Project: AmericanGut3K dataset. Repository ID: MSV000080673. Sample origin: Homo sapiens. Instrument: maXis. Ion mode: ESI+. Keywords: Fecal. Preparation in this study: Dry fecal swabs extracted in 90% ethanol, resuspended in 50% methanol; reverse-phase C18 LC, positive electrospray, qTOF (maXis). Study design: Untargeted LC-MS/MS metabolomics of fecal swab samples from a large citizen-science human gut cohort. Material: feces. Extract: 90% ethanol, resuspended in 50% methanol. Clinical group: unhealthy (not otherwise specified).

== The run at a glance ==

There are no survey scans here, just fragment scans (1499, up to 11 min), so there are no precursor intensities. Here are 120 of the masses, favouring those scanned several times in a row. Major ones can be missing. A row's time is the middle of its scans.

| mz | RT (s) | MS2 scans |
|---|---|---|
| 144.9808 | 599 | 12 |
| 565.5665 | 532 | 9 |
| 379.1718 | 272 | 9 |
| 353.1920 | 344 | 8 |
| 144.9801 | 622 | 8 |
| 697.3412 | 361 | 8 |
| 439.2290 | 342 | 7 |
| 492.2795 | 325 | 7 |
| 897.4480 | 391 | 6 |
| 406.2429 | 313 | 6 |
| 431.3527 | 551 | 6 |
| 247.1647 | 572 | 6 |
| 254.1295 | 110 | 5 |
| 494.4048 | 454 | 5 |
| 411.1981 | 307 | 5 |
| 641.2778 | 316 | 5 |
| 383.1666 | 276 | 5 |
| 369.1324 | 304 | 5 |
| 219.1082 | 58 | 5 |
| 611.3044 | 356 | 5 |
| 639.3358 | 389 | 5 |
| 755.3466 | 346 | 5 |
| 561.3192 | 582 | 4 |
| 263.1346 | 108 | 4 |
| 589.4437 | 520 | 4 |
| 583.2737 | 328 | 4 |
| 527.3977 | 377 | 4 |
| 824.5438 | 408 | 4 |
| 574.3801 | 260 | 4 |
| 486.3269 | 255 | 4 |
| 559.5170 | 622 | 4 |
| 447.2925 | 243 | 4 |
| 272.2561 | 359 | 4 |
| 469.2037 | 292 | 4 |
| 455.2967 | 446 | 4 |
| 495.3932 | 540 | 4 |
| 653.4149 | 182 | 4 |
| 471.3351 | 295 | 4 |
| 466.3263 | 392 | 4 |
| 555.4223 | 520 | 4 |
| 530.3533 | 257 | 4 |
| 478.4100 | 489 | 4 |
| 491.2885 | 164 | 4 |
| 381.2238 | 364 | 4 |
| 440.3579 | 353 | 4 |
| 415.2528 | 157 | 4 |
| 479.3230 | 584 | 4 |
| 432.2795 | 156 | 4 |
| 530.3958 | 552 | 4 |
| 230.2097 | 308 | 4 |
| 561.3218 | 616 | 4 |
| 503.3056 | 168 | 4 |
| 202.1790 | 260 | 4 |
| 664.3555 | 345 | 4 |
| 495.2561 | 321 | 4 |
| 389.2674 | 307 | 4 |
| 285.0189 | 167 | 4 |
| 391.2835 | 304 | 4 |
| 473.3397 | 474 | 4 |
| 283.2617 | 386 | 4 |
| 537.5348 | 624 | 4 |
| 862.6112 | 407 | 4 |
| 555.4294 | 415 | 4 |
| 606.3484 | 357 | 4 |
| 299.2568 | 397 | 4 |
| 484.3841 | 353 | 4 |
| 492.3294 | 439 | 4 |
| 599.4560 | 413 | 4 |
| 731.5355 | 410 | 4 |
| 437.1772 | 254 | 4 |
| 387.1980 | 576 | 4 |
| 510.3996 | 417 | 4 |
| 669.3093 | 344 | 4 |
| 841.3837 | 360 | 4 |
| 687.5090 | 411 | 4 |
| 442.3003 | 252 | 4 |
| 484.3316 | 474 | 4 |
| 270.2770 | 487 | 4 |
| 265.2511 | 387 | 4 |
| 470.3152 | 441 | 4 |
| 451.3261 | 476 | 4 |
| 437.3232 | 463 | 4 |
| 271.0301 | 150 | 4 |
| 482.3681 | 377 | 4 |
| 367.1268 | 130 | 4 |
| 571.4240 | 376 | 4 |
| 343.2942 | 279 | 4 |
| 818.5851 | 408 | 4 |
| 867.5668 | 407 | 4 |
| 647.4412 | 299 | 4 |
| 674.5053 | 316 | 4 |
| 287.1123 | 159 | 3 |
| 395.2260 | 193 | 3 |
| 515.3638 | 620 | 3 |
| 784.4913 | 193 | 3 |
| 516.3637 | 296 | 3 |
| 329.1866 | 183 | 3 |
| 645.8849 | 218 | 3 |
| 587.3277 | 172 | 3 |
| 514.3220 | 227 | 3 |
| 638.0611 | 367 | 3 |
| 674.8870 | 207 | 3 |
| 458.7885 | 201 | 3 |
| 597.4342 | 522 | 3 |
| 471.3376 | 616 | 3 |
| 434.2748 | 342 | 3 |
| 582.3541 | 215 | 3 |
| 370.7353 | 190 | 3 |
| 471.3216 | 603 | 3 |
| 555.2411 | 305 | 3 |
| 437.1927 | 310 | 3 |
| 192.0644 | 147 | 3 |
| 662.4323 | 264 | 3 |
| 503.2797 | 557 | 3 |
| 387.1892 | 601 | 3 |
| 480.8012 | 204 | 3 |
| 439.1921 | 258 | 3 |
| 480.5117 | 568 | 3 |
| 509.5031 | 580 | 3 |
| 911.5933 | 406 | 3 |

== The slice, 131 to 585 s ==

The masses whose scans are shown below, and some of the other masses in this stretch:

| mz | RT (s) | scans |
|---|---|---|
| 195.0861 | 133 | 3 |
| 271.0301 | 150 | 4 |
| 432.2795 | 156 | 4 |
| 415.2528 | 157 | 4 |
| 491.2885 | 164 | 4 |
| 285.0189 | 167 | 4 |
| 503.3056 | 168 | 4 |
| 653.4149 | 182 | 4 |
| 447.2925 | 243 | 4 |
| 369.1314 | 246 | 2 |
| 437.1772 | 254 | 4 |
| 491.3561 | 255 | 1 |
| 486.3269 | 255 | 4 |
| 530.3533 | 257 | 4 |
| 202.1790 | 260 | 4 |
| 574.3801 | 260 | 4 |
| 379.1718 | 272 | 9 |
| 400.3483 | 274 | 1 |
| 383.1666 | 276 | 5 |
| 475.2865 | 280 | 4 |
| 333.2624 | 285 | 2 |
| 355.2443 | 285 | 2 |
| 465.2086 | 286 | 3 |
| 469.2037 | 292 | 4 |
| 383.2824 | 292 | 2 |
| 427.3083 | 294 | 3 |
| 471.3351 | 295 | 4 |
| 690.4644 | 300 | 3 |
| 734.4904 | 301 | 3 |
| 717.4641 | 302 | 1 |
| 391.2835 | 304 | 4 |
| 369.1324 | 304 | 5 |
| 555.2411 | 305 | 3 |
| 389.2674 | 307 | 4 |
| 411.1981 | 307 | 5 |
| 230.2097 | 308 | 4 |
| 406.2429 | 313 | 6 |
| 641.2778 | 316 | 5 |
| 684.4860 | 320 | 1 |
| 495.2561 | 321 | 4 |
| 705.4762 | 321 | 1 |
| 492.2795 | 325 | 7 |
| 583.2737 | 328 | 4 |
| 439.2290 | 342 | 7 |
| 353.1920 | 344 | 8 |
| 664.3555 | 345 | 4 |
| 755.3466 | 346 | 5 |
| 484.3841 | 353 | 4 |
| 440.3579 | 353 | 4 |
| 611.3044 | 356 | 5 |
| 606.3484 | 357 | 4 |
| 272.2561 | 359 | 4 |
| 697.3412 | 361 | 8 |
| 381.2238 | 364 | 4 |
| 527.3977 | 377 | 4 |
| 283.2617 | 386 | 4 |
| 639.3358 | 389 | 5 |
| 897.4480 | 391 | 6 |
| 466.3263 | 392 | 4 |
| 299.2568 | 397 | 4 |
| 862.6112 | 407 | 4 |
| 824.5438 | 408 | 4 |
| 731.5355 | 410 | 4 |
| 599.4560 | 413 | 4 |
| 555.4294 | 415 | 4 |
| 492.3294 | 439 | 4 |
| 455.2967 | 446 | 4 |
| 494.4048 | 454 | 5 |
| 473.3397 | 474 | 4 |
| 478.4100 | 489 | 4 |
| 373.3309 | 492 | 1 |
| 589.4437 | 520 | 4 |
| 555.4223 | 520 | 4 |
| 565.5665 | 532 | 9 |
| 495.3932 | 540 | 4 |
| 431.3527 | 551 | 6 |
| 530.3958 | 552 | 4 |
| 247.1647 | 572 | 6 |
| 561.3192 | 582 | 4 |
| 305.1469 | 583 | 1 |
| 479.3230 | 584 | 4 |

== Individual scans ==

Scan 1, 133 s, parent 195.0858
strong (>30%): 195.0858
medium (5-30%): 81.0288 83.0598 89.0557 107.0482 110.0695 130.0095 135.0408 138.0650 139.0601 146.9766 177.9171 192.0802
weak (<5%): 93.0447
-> Low-mass fragments fit 93.0447 C5H5N2+, 83.0598 C4H7N2+.

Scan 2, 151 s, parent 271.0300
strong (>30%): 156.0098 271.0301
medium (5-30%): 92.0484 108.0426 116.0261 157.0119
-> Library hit: sulfamethizole; C9H10N4O2S2; [M+H]+; c1cc(S(=O)(=O)Nc2nnc(C)s2)ccc1N. Regioisomers cannot be ruled out by MS2.
Fragment ions: 92.0484 C6H6N+ (*c1ccc(N)cc1) | 108.0426 C4H4N4+• | 156.0098 C4H4N4OS+• | 271.0301 C9H11N4O2S2+ precursor

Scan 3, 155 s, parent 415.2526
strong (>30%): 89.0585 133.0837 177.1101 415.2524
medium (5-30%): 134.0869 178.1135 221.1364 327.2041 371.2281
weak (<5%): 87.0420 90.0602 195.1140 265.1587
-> Nonaethylene glycol, C18H38O10, [M+H]+, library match (level 2). SMILES OCCOCCOCCOCCOCCOCCOCCOCCOCCO No standard was run, so an isomer is possible.
Fragment ions: 89.0585 C4H9O2+ (*CCOCCO) | 371.2281 C16H35O9+ (loss of C2H4O) | 415.2524 C18H39O10+ precursor

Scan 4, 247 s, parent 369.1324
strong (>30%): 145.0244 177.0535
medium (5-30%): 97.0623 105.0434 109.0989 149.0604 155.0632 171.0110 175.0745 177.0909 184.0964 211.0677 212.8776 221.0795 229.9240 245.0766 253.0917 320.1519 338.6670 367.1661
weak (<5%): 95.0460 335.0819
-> Ion C21H21O6+, likely [M+H]+ of C21H20O6; structure open. (p = 0.91). Likely class: Cinnamic acids and derivatives.
Fragment ions: 149.0604 C9H9O2+ | 175.0745 C11H11O2+ (loss of C10H10O4) | 177.0535 C10H9O3+ (loss of C11H12O3) | 177.0909 C11H13O2+ (loss of C10H8O4) | 221.0795 C12H13O4+ (loss of C9H8O2)

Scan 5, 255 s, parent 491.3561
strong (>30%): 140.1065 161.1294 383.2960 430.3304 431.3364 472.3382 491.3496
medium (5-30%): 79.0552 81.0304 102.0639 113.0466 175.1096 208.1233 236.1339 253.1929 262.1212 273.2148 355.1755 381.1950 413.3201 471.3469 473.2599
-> Tentative composition C29H48NO5+. What was isolated is the M+1 isotope of that ion.

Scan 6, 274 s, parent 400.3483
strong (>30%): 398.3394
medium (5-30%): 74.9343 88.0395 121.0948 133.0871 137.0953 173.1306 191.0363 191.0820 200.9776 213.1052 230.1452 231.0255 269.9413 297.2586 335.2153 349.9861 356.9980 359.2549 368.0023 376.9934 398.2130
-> Low-mass fragments fit 88.0395 C3H6NO2+.

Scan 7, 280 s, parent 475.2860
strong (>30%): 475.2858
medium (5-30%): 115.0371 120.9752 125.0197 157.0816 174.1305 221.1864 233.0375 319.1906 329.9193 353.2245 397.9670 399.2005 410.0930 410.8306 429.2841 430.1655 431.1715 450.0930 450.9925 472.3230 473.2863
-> Tentative composition C28H43O4S+. This scan alone may not settle the call.

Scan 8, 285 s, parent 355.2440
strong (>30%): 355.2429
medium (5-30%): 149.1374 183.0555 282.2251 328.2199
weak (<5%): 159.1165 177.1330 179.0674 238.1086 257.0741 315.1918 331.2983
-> Tentative composition C18H36NaO5+. This ion alone may not settle the call.

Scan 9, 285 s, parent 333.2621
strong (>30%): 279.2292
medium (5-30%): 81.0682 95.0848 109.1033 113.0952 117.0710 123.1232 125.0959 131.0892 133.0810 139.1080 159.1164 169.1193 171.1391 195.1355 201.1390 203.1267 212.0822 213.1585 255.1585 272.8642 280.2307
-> Ion formula C18H37O5+; adduct and structure open. This scan alone may not settle the call.

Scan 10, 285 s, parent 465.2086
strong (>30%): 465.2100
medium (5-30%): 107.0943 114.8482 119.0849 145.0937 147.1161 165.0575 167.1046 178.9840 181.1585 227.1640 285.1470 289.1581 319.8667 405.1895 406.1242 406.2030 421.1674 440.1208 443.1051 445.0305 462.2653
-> Tentative composition C22H34NaO9+. This scan alone may not settle the call.

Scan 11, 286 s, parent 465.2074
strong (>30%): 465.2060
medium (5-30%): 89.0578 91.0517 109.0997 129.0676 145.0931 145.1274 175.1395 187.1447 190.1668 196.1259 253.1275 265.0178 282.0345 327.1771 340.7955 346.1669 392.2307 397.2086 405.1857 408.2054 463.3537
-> Tentative composition C22H34NaO9+. This scan alone may not settle the call.

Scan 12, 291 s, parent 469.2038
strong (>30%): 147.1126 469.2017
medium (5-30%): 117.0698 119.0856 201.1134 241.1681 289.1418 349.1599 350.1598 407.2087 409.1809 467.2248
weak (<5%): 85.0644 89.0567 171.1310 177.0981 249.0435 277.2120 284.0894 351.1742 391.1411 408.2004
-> Tentative composition C21H34NaO10+.

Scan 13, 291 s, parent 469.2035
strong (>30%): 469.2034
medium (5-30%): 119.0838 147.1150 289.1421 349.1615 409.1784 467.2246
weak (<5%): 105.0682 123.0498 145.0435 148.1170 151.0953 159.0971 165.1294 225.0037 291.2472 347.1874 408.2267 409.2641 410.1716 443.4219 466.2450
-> Tentative composition C21H34NaO10+. This scan alone may not settle the call.

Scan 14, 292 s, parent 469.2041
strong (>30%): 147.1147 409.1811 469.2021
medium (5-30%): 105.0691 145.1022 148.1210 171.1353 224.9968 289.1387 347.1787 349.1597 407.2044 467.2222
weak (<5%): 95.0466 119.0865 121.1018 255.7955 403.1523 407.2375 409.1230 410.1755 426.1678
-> Tentative composition C21H34NaO10+. (p = 0.83).
Fragment ions: 95.0466 C4H8NaO+ | 105.0691 C8H9+ | 121.1018 C9H13+ | 289.1387 C15H22NaO4+ (loss of C6H12O6) | 349.1597 C17H26NaO6+ (loss of C4H8O4) | 407.2044 C20H32NaO7+ (loss of CH2O3) | 409.1811 C19H30NaO8+ (loss of C2H4O2) | 469.2021 C21H34NaO10+ precursor

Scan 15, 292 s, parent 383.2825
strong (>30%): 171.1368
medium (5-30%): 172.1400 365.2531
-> Ranked ion formulas (unconfirmed): C23H35N4O+ 0.32; C20H39N4OS+ 0.10.

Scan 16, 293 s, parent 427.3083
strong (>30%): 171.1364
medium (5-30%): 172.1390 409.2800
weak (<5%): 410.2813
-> Ranked ion formulas (unconfirmed): C25H39N4O2+ 0.14.

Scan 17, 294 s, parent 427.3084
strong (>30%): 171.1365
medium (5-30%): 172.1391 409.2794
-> Ranked ion formulas (unconfirmed): C25H39N4O2+ 0.18; C22H43N4O2S+ 0.11.

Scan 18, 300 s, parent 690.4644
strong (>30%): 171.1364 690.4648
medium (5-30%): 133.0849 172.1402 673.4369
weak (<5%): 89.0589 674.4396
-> Tentative composition C32H68NO14+. This scan alone may not settle the call.

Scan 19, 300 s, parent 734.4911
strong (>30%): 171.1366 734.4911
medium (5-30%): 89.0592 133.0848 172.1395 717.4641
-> [M+NH4]+ of C34H68O15, probably CCCCCCCC(=O)OCCOCCOCCOCCOCCOCCOCCOCCOCCOCCOCCOCCOCCO. (p = 0.74). Likely class: Fatty Acyls.
Possible structures for C34H68O15 [M+NH4]+ (probability): CCCCCCCC(=O)OCCOCCOCCOCCOCCOCCOCCOCCOCCOCCOCCOCCOCCO 74% | CCCCC(CC)C(=O)OCCOCCOCCOCCOCCOCCOCCOCCOCCOCCOCCOCCOCCO 4% | something else 22%
Fragment ions: 89.0592 C4H9O2+ (*CCOCCO) | 133.0848 C6H13O3+ (*CCOCCOCCO) | 171.1366 C10H19O2+ (*CCOC(=O)CCCCCCC) | 717.4641 C34H69O15+ (loss of NH3) | 734.4911 C34H72NO15+ precursor

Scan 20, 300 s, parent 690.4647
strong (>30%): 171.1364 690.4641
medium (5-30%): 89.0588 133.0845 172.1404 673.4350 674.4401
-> Tentative composition C32H68NO14+. This scan alone may not settle the call.

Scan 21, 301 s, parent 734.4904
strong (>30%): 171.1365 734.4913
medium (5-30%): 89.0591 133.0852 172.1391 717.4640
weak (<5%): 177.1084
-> Tentative composition C34H72NO15+. This ion alone may not settle the call.

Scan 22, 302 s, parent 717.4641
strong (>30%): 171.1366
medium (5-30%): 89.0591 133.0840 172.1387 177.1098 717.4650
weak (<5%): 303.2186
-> Appears at about the same time as scan 19, and the two masses fit one molecule, C34H68O15, as [M+NH4]+ there and [M+H]+ here. [M+H]+ of C34H68O15, probably CCCCCCCC(=O)OCCOCCOCCOCCOCCOCCOCCOCCOCCOCCOCCOCCOCCO. (p = 0.75). Likely class: Fatty Acyls.
Possible structures for C34H68O15 [M+H]+ (probability): CCCCCCCC(=O)OCCOCCOCCOCCOCCOCCOCCOCCOCCOCCOCCOCCOCCO 75% | something else 25%
Fragment ions: 89.0591 C4H9O2+ (*CCOCCO) | 171.1366 C10H19O2+ (*CCOC(=O)CCCCCCC) | 717.4650 C34H69O15+ precursor

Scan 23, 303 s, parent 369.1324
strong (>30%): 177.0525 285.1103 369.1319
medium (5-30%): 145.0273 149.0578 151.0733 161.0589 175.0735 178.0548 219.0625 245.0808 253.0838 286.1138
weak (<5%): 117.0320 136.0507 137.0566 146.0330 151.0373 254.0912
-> Ion C21H21O6+, likely [M+H]+ of C21H20O6; structure open. This scan alone may not settle the call. (p = 0.83).
Possible structures for C21H20O6 [M+H]+ (probability): curcumin, COc1cc(C=CC(=O)CC(=O)C=Cc2ccc(O)c(OC)c2)ccc1O 9% | COc1ccc(C=CC(=O)CC(=O)C=Cc2cccc(O)c2OC)cc1O 4% | 1,7-bis(3-hydroxy-4-methoxyphenyl)hepta-1,6-diene-3,5-dione, COc1ccc(C=CC(=O)CC(=O)C=Cc2ccc(OC)c(O)c2)cc1O 4% | COc1ccc(C=CC(O)=CC(=O)C=Cc2ccc(O)c(OC)c2)cc1O 3% | something else 80%
Fragment ions: 145.0273 C9H5O2+ | 161.0589 C10H9O2+ | 245.0808 C14H13O4+ (loss of C7H8O2) | 253.0838 C16H13O3+ (loss of C5H8O3) | 285.1103 C17H17O4+ (loss of C4H4O2) | 369.1319 C21H21O6+ precursor

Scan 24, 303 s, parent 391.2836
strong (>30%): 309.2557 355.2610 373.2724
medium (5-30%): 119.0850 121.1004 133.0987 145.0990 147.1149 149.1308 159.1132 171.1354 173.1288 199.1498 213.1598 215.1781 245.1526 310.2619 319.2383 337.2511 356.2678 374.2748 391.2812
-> Ion formula C24H39O4+; adduct and structure open. (p = 0.98). Likely class: Steroids and steroid derivatives. This scan alone may not settle the call.
Possible structures for C24H38O4 [M+H]+ (probability): 3a,7k-chenodeoxy-cholic-acid, CC(CCC(=O)O)C1CCC2C3C(=O)CC4CC(O)CCC4(C)C3CCC12C 21% | 12-Ketolithocholic acid, CC(CCC(=O)O)C1CCC2C3CCC4CC(O)CCC4(C)C3CC(=O)C12C 5% | 3beta-Hydroxy-11-oxo-5beta-cholan-24-oic Acid, CC(CCC(=O)O)C1CCC2C3CCC4CC(O)CCC4(C)C3C(=O)CC12C 4% | CC(CCC(=O)O)C1CCC2C3CC(=O)C4CC(O)CCC4(C)C3CCC12C 3% | something else 67%
Fragment ions: 119.0850 C9H11+ | 121.1004 C9H13+ | 215.1781 C16H23+ (loss of C8H16O4) | 245.1526 C16H21O2+ (loss of C8H18O2) | 309.2557 C23H33+ | 337.2511 C24H33O+ (loss of 3 H2O) | 355.2610 C24H35O2+ (loss of 2 H2O) | 373.2724 C24H37O3+ (loss of H2O) | 391.2812 C24H39O4+ precursor

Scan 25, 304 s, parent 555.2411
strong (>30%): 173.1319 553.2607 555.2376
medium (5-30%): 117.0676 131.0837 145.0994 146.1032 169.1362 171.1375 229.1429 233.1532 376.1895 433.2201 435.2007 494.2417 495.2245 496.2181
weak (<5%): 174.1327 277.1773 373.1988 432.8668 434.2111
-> Tentative composition C25H40NaO12+. This ion alone may not settle the call. (p = 0.77).
Fragment ions: 171.1375 C10H19O2+ | 173.1319 C13H17+ | 229.1429 C12H21O4+ | 233.1532 C15H21O2+ | 277.1773 C15H26NaO3+ | 495.2245 C25H35O10+ | 555.2376 C25H40NaO12+ precursor

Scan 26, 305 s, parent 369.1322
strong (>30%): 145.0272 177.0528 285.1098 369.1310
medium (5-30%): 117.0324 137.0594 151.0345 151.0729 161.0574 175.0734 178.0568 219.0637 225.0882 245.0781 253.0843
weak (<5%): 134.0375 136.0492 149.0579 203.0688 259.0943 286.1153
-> C21H20O6, seen as [M+H]+. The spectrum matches curcumin, COc1cc(C=CC(=O)CC(=O)C=Cc2ccc(O)c(OC)c2)ccc1O (MSI level 2). Could also be COc1cc(C=CC(=O)C=C(O)C=Cc2ccc(O)c(OC)c2)ccc1O. Belongs to Phenylpropanoids and polyketides / Diarylheptanoids.
Fragment ions: 117.0324 C8H5O+ | 137.0594 C8H9O2+ | 145.0272 C9H5O2+ | 203.0688 C12H11O3+ (loss of C9H10O3) | 219.0637 C12H11O4+ (loss of C9H10O2) | 253.0843 C16H13O3+ (loss of C5H8O3) | 259.0943 C15H15O4+ (loss of C6H6O2) | 285.1098 C17H17O4+ (loss of C4H4O2) | 369.1310 C21H21O6+ precursor

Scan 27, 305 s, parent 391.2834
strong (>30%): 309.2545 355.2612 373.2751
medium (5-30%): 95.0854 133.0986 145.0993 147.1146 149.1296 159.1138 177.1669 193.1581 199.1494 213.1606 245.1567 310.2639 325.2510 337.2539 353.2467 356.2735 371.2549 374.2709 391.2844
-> Ion formula C24H39O4+; adduct and structure open. This scan alone may not settle the call.

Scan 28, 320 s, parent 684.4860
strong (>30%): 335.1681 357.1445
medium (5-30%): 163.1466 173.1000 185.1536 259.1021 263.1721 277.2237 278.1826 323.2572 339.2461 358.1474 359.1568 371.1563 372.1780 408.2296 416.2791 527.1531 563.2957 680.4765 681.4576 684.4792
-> Unassigned.

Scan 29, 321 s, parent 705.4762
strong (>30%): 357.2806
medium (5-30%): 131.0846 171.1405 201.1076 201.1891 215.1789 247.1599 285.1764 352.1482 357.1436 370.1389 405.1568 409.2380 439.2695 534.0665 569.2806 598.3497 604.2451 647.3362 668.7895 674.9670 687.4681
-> Formula only (level 4): C40H58F2N8O, [M+H]+.
Fragment ions: 131.0846 C10H11+ | 357.2806 C19H35F2N4+ | 405.1568 C20H18FN8O+ | 439.2695 C23H32FN8+ | 687.4681 C40H57F2N8+ (loss of H2O)

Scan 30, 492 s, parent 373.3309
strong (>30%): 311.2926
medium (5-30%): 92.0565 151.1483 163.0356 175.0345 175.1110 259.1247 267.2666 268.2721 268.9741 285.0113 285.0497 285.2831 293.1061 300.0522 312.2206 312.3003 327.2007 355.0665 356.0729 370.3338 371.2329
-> Ion C22H45O4+, likely [M+H]+ of C22H44O4; structure open. (p = 0.91). Likely class: Fatty Acyls.
Possible structures for C22H44O4 [M+H]+ (probability): 2-(2-hydroxyethoxy)ethyl octadecanoate, CCCCCCCCCCCCCCCCCC(=O)OCCOCCO 46% | 2-(2-hydroxyethoxy)ethyl 16-methylheptadecanoate, CC(C)CCCCCCCCCCCCCCC(=O)OCCOCCO 16% | 2-(2-hydroxyethoxy)ethyl 2-octyldecanoate, CCCCCCCCC(CCCCCCCC)C(=O)OCCOCCO 5% | something else 33%
Fragment ions: 151.1483 C11H19+ | 267.2666 C18H35O+ (loss of C4H10O3) | 311.2926 C20H39O2+ (loss of C2H6O2)

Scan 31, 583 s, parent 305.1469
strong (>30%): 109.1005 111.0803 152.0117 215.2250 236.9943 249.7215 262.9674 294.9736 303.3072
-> Tentative composition C14H22N2NaO4+. This scan alone may not settle the call.

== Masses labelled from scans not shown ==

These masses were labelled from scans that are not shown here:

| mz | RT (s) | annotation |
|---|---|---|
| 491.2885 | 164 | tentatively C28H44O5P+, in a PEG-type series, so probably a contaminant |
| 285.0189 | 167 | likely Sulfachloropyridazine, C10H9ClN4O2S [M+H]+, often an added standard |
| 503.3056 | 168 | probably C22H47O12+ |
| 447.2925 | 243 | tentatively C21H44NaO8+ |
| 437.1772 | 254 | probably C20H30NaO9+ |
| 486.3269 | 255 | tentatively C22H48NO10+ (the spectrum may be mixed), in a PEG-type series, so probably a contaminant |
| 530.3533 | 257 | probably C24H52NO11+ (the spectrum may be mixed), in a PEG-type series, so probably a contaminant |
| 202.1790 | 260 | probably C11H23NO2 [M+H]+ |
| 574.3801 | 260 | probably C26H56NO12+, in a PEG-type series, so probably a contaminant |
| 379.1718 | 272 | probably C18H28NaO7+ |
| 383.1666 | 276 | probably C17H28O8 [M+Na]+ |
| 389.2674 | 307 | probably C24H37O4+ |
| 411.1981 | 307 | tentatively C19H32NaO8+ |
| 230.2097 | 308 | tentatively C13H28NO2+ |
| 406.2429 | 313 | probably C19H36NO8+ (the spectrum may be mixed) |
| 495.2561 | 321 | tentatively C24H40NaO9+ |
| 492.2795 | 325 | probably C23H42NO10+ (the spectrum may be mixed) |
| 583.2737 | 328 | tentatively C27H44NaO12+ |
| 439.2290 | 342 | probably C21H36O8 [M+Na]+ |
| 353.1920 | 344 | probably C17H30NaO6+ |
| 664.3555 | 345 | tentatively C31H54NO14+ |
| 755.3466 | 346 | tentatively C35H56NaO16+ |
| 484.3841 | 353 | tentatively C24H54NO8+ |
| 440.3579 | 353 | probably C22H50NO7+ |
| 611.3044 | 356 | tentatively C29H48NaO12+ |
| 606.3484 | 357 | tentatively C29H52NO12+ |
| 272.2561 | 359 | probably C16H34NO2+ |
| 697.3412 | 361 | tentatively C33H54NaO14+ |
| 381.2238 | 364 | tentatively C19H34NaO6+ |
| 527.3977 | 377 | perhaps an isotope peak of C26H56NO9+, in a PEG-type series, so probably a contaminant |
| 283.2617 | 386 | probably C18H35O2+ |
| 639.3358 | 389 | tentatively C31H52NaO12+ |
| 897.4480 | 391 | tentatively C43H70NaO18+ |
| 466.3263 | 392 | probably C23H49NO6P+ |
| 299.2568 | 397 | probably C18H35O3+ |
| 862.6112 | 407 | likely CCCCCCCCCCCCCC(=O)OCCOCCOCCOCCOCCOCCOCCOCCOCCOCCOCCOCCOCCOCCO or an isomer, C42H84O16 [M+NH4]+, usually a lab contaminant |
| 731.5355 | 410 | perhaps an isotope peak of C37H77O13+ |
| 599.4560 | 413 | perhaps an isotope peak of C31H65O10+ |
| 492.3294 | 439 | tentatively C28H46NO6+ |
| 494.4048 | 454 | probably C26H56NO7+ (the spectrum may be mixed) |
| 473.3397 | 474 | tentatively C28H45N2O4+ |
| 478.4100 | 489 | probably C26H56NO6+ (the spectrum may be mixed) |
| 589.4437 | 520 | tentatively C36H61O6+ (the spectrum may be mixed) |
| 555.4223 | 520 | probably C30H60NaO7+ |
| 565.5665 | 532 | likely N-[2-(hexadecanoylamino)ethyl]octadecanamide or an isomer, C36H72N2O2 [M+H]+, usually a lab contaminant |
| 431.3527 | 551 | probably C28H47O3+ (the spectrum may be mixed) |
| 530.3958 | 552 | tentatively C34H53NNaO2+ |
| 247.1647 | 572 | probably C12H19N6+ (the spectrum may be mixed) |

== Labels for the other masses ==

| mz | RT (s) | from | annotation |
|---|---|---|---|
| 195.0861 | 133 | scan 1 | no label |
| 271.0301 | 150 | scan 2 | putatively sulfamethizole, C9H10N4O2S2 [M+H]+, often an added standard |
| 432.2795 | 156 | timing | probably [M+NH4]+ of the molecule that gives 415.2528 (putatively Nonaethylene glycol), usually a lab contaminant |
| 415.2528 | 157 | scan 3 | putatively Nonaethylene glycol, C18H38O10 [M+H]+, usually a lab contaminant |
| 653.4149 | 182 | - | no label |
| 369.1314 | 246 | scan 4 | probably C21H20O6 [M+H]+ |
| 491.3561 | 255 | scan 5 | perhaps an isotope peak of C29H48NO5+ |
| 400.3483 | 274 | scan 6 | no label |
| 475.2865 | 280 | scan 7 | tentatively C28H43O4S+ |
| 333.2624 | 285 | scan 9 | probably C18H37O5+ |
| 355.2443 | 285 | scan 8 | tentatively C18H36NaO5+ |
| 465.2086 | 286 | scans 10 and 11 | tentatively C22H34NaO9+ |
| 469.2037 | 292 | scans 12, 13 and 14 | tentatively C21H34NaO10+ |
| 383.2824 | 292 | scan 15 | no label |
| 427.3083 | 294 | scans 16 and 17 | no label |
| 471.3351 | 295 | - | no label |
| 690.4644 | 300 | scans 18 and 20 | tentatively C32H68NO14+, in a PEG-type series, so probably a contaminant |
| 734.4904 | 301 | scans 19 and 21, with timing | probably [M+NH4]+ of the molecule that gives 717.4641 (C34H68O15), usually a lab contaminant |
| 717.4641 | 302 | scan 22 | likely CCCCCCCC(=O)OCCOCCOCCOCCOCCOCCOCCOCCOCCOCCOCCOCCOCCO, C34H68O15 [M+H]+, usually a lab contaminant |
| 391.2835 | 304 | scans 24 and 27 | probably C24H39O4+ |
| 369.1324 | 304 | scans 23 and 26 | putatively curcumin or an isomer, C21H20O6 [M+H]+ |
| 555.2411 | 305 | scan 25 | tentatively C25H40NaO12+ |
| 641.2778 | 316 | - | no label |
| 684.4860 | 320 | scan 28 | no label |
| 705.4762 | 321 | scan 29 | probably C40H58F2N8O [M+H]+ |
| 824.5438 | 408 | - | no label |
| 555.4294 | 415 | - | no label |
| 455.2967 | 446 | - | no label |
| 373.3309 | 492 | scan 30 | probably C22H44O4 [M+H]+ |
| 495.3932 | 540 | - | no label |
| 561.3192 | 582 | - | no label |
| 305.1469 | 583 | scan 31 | tentatively C14H22N2NaO4+ |
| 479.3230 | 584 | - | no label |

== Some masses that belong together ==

- At 157 s, 2 masses probably come from one molecule, putatively Nonaethylene glycol (C18H38O10), usually a lab contaminant: 415.2528 [M+H]+ and 432.2795 [M+NH4]+.
- At 302 s, 2 masses probably come from one molecule, likely CCCCCCCC(=O)OCCOCCOCCOCCOCCOCCOCCOCCOCCOCCOCCOCCOCCO (C34H68O15), usually a lab contaminant: 717.4641 [M+H]+ and 734.4904 [M+NH4]+.